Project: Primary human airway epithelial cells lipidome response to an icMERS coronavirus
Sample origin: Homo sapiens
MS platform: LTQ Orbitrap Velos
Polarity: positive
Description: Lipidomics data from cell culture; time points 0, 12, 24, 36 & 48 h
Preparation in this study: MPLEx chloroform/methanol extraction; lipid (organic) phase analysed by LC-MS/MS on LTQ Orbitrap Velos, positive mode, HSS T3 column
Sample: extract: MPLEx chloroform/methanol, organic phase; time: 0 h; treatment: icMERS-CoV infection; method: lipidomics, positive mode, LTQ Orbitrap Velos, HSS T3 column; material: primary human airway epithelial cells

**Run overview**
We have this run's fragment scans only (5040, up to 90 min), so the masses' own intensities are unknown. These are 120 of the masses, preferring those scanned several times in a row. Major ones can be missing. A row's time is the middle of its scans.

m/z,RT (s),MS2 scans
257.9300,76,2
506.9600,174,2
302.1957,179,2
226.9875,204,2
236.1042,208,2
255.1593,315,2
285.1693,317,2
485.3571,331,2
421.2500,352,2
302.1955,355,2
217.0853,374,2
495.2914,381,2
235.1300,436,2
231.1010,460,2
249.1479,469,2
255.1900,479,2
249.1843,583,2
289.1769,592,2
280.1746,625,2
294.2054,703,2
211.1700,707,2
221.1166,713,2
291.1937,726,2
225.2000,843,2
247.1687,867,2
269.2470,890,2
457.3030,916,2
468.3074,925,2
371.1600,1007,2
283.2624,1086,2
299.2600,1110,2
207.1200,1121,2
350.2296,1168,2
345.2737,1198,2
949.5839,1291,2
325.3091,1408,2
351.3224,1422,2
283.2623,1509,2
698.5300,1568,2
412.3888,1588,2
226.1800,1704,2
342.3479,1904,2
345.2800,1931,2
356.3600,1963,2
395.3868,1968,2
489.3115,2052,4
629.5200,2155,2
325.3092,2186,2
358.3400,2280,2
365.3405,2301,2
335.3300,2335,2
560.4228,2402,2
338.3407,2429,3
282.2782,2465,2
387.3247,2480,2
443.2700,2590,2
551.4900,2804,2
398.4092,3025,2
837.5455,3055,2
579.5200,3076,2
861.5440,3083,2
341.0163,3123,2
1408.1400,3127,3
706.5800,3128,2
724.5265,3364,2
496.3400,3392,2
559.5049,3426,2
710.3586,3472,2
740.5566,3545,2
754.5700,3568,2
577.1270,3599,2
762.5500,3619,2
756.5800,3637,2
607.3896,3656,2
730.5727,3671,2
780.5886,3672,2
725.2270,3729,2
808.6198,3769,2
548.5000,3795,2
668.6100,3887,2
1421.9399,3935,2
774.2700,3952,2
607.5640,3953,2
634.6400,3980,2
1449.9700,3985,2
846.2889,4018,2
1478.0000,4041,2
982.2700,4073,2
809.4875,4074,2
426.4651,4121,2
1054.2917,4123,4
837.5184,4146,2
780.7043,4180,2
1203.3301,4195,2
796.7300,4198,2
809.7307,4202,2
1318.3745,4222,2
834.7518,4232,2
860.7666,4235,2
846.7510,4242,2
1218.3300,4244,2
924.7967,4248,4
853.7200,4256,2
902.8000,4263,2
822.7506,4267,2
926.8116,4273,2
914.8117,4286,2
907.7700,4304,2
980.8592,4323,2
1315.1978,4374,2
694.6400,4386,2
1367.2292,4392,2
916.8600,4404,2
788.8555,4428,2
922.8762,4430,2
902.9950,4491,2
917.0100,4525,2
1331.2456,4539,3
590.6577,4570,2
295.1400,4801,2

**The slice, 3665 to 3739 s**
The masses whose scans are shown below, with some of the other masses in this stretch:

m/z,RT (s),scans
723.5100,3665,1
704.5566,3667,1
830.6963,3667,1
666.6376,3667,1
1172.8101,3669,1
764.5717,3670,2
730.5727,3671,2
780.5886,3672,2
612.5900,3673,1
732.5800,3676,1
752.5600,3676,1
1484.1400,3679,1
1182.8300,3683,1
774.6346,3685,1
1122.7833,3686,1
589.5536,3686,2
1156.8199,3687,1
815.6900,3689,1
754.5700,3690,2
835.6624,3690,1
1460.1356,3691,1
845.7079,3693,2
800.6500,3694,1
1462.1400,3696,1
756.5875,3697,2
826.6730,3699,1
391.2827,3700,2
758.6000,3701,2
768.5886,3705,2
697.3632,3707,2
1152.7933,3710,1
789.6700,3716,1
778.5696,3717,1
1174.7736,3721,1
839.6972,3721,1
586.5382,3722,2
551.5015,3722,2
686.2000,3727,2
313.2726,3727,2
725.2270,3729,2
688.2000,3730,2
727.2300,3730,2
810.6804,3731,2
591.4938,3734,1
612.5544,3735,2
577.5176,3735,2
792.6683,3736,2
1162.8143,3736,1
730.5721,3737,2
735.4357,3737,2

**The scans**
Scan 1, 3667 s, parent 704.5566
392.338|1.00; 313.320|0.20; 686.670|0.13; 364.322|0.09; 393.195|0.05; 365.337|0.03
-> Tentative composition C39H79NO7P+.

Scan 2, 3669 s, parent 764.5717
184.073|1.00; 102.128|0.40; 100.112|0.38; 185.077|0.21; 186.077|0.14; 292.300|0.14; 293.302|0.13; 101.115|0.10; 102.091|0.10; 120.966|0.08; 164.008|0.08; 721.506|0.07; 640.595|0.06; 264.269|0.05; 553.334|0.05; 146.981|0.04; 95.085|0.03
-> By mass alone: 102.128 C6H16N+, 102.091 C5H12NO+, 100.112 C6H14N+.

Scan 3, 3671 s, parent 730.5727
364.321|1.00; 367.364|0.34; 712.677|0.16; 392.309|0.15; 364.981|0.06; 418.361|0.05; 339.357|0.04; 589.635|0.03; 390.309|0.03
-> Composition C41H81NO7P+; not identified further. Confidence 0.97. Class: Glycerophospholipids. This scan alone may not settle the call.
Fragment ions:
- 364.321 = C23H42NO2+

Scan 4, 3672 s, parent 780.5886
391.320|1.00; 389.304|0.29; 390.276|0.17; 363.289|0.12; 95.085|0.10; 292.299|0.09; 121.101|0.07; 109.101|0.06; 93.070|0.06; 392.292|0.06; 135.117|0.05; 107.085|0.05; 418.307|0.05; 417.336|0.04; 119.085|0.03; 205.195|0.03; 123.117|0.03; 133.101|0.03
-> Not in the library, but it fragments like PE O-38:4 offset by +26.0157 = +C2H2. That gives C45H82NO7P ([M+H]+). Probably C2H2 more (two carbons and a double bond); the site is not known. The formula is firmer than the structure.
Fragment ions:
- 417.336 = C27H45O3+
- 391.320 = C25H43O3+
- 390.276 = C20H41NO4P+
- 389.304 = C25H41O3+
- 363.289 = C23H39O3+
- 292.299 = C20H38N+
- 135.117 = C10H15+
- 133.101 = C10H13+
- 123.117 = C9H15+
- 121.101 = C9H13+
- 119.085 = C9H11+
- 109.101 = C8H13+
- 107.085 = C8H11+
- 95.085 = C7H11+
- 93.070 = C7H9+

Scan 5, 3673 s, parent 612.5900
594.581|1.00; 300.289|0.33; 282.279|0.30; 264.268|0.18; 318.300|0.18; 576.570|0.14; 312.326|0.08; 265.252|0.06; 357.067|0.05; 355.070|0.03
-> C38H78NO4+; most likely C38H77NO4 as [M+H]+. No structure assigned. Confidence 1.00. Class: Sphingolipids.
Fragment ions:
- 594.581 = C38H76NO3+
- 576.570 = C38H74NO2+
- 318.300 = C18H40NO3+
- 312.326 = C20H42NO+
- 300.289 = C18H38NO2+
- 282.279 = C18H36NO+
- 265.252 = C18H33O+
- 264.268 = C18H34N+

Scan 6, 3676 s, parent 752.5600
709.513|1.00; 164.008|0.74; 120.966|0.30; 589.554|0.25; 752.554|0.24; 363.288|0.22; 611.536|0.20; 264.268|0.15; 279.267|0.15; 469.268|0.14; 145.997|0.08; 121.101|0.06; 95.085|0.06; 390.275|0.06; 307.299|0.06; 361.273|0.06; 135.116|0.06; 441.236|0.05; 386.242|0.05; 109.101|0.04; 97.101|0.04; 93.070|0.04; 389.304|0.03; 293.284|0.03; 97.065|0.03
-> By mass alone: 135.116 C10H15+, 121.101 C9H13+, 95.085 C7H11+.

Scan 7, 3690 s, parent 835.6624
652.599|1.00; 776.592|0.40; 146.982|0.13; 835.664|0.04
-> [M+Na]+ of SM 42:2;O2, C47H93N2O6P. Confidence 0.95.
Fragment ions:
- 835.664 = precursor
- 776.592 = C44H84NNaO6P+
- 652.599 = C42H79NNaO2+
- 146.982 = C2H5NaO4P+

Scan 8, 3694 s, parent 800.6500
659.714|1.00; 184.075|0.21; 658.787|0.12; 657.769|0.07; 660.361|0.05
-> Tentative composition C46H91NO7P+. Some main peaks are unassigned, so the spectrum may be mixed.

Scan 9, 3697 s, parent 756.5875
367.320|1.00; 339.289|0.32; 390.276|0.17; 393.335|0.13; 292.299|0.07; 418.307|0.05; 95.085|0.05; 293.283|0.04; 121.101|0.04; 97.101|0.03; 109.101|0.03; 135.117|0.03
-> Composition C43H83NO7P+; not identified further. Confidence 1.00.
Fragment ions:
- 418.307 = C22H45NO4P+
- 393.335 = C25H45O3+
- 390.276 = C20H41NO4P+
- 367.320 = C23H43O3+
- 339.289 = C21H39O3+
- 292.299 = C20H38N+
- 95.085 = C7H11+

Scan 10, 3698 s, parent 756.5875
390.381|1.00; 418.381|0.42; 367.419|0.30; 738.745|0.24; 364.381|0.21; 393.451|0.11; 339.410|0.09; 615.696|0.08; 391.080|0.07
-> Composition C43H83NO7P+; not identified further. This scan alone may not settle the call. Some main peaks are unassigned, so the spectrum may be mixed.

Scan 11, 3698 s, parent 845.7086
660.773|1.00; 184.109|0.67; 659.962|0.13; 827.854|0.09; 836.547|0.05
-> Tentative composition C48H98N2O7P+. This scan alone may not settle the call. Some main peaks are unassigned, so the spectrum may be mixed.

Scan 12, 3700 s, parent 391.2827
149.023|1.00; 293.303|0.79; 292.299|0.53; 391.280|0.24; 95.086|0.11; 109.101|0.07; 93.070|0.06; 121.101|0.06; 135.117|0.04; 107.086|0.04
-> Tentative composition C24H39O4+. This scan alone may not settle the call.

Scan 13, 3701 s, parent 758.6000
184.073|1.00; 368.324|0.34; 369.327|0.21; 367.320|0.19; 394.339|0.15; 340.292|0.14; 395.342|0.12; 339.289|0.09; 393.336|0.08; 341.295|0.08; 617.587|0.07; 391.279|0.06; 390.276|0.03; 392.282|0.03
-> Tentative composition C43H85NO7P+. This scan alone may not settle the call. Confidence 0.58.
Fragment ions:
- 617.587 = C41H77O3+
- 393.336 = C25H45O3+
- 367.320 = C23H43O3+
- 339.289 = C21H39O3+
- 184.073 = C5H15NO4P+

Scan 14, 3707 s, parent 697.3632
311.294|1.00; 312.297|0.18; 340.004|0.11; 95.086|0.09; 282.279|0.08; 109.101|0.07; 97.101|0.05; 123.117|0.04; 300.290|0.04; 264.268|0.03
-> By mass alone: 109.101 C8H13+, 95.086 C7H11+.

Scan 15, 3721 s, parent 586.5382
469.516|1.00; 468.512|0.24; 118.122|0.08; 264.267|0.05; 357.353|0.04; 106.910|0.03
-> Tentative composition C35H72NO5+. Another ion of the same compound would help confirm this.

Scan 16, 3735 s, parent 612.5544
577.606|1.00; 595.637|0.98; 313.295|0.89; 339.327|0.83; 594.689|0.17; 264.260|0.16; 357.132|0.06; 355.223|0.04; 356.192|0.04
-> Tentative composition C37H74NO5+. Some main peaks are unassigned, so the spectrum may be mixed.

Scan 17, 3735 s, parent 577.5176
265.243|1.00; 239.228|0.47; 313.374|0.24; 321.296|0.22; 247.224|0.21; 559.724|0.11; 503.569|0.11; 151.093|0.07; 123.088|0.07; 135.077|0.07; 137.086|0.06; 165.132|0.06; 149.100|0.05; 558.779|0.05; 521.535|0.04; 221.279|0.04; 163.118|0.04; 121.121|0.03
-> Composition C37H69O4+; not identified further. This scan alone may not settle the call. Some main peaks are unassigned, so the spectrum may be mixed.

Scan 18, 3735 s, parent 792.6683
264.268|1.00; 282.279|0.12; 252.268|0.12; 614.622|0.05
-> Likely the lipid HexCer 42:2;O2 (C48H91NO8, [M+H-H2O]+). Confidence 0.82.
Fragment ions:
- 614.622 = C42H80NO+
- 282.279 = C18H36NO+
- 264.268 = C18H34N+
- 252.268 = C17H34N+

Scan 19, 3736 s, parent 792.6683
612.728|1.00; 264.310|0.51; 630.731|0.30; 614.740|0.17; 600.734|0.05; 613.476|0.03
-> Composition C48H90NO7+; not identified further. This scan alone may not settle the call. Some main peaks are unassigned, so the spectrum may be mixed.

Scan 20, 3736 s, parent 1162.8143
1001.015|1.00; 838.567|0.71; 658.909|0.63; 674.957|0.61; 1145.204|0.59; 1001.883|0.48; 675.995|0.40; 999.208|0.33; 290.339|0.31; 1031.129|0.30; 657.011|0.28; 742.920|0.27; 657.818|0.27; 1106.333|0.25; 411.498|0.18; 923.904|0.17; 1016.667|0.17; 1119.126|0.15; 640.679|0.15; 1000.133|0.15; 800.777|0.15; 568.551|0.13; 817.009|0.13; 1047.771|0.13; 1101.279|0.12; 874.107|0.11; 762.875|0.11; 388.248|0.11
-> Tentative composition C62H116NO18+. Another ion of the same compound would help confirm this.

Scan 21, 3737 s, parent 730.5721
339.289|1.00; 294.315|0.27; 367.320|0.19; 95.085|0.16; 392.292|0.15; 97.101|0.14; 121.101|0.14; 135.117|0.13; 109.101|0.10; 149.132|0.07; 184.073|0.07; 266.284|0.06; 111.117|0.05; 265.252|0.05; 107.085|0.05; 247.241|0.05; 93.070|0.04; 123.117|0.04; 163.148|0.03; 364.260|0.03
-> Composition C41H81NO7P+; not identified further. Confidence 0.99. Class: Glycerophospholipids.
Fragment ions:
- 392.292 = C20H43NO4P+
- 367.320 = C23H43O3+
- 339.289 = C21H39O3+
- 294.315 = C20H40N+
- 266.284 = C18H36N+
- 265.252 = C18H33O+
- 247.241 = C18H31+
- 184.073 = C5H15NO4P+
- 149.132 = C11H17+
- 135.117 = C10H15+
- 123.117 = C9H15+
- 121.101 = C9H13+
- 111.117 = C8H15+
- 109.101 = C8H13+
- 107.085 = C8H11+
- 97.101 = C7H13+
- 95.085 = C7H11+
- 93.070 = C7H9+

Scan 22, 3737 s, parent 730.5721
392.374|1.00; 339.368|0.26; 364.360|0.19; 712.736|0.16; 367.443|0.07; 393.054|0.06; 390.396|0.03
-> Composition C41H81NO7P+; not identified further. This scan alone may not settle the call. Some main peaks are unassigned, so the spectrum may be mixed.

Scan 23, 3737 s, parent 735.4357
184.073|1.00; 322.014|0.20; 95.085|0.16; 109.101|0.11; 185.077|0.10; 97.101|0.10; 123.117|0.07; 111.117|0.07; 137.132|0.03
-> By mass alone: 123.117 C9H15+, 111.117 C8H15+, 109.101 C8H13+, 97.101 C7H13+, 95.085 C7H11+.

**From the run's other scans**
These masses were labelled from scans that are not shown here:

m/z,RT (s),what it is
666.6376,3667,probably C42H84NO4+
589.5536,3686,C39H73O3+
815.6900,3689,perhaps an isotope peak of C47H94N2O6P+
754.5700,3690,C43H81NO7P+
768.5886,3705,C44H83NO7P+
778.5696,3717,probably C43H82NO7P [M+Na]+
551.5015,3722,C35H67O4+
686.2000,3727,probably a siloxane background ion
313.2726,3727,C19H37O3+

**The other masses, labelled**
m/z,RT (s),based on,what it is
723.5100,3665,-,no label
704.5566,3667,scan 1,tentatively C39H79NO7P+
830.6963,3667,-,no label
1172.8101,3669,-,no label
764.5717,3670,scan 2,no label
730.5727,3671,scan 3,probably C41H81NO7P+
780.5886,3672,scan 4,probably C45H82NO7P [M+H]+
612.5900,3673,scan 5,probably C38H77NO4 [M+H]+
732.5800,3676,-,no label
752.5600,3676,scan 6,no label
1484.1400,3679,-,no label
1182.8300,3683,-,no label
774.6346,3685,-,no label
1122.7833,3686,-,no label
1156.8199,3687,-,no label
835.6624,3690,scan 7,"SM 42:2;O2, C47H93N2O6P [M+Na]+"
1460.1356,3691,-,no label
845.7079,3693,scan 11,tentatively C48H98N2O7P+ (the spectrum may be mixed)
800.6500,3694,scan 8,tentatively C46H91NO7P+ (the spectrum may be mixed)
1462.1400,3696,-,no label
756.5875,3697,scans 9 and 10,C43H83NO7P+
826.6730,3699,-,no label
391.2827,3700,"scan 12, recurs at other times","tentatively C24H39O4+ (perhaps background, or a peak's tail)"
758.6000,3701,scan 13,tentatively C43H85NO7P+
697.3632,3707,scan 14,no label
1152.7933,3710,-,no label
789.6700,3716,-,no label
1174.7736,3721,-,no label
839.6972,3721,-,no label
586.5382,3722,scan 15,tentatively C35H72NO5+
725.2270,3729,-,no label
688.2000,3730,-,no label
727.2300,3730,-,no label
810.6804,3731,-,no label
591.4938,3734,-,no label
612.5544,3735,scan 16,tentatively C37H74NO5+ (the spectrum may be mixed)
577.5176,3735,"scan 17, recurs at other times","probably C37H69O4+ (the spectrum may be mixed) (perhaps background, or a peak's tail)"
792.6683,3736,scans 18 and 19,"likely HexCer 42:2;O2, C48H91NO8 [M+H-H2O]+"
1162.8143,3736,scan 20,tentatively C62H116NO18+
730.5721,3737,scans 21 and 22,C41H81NO7P+
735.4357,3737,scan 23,no label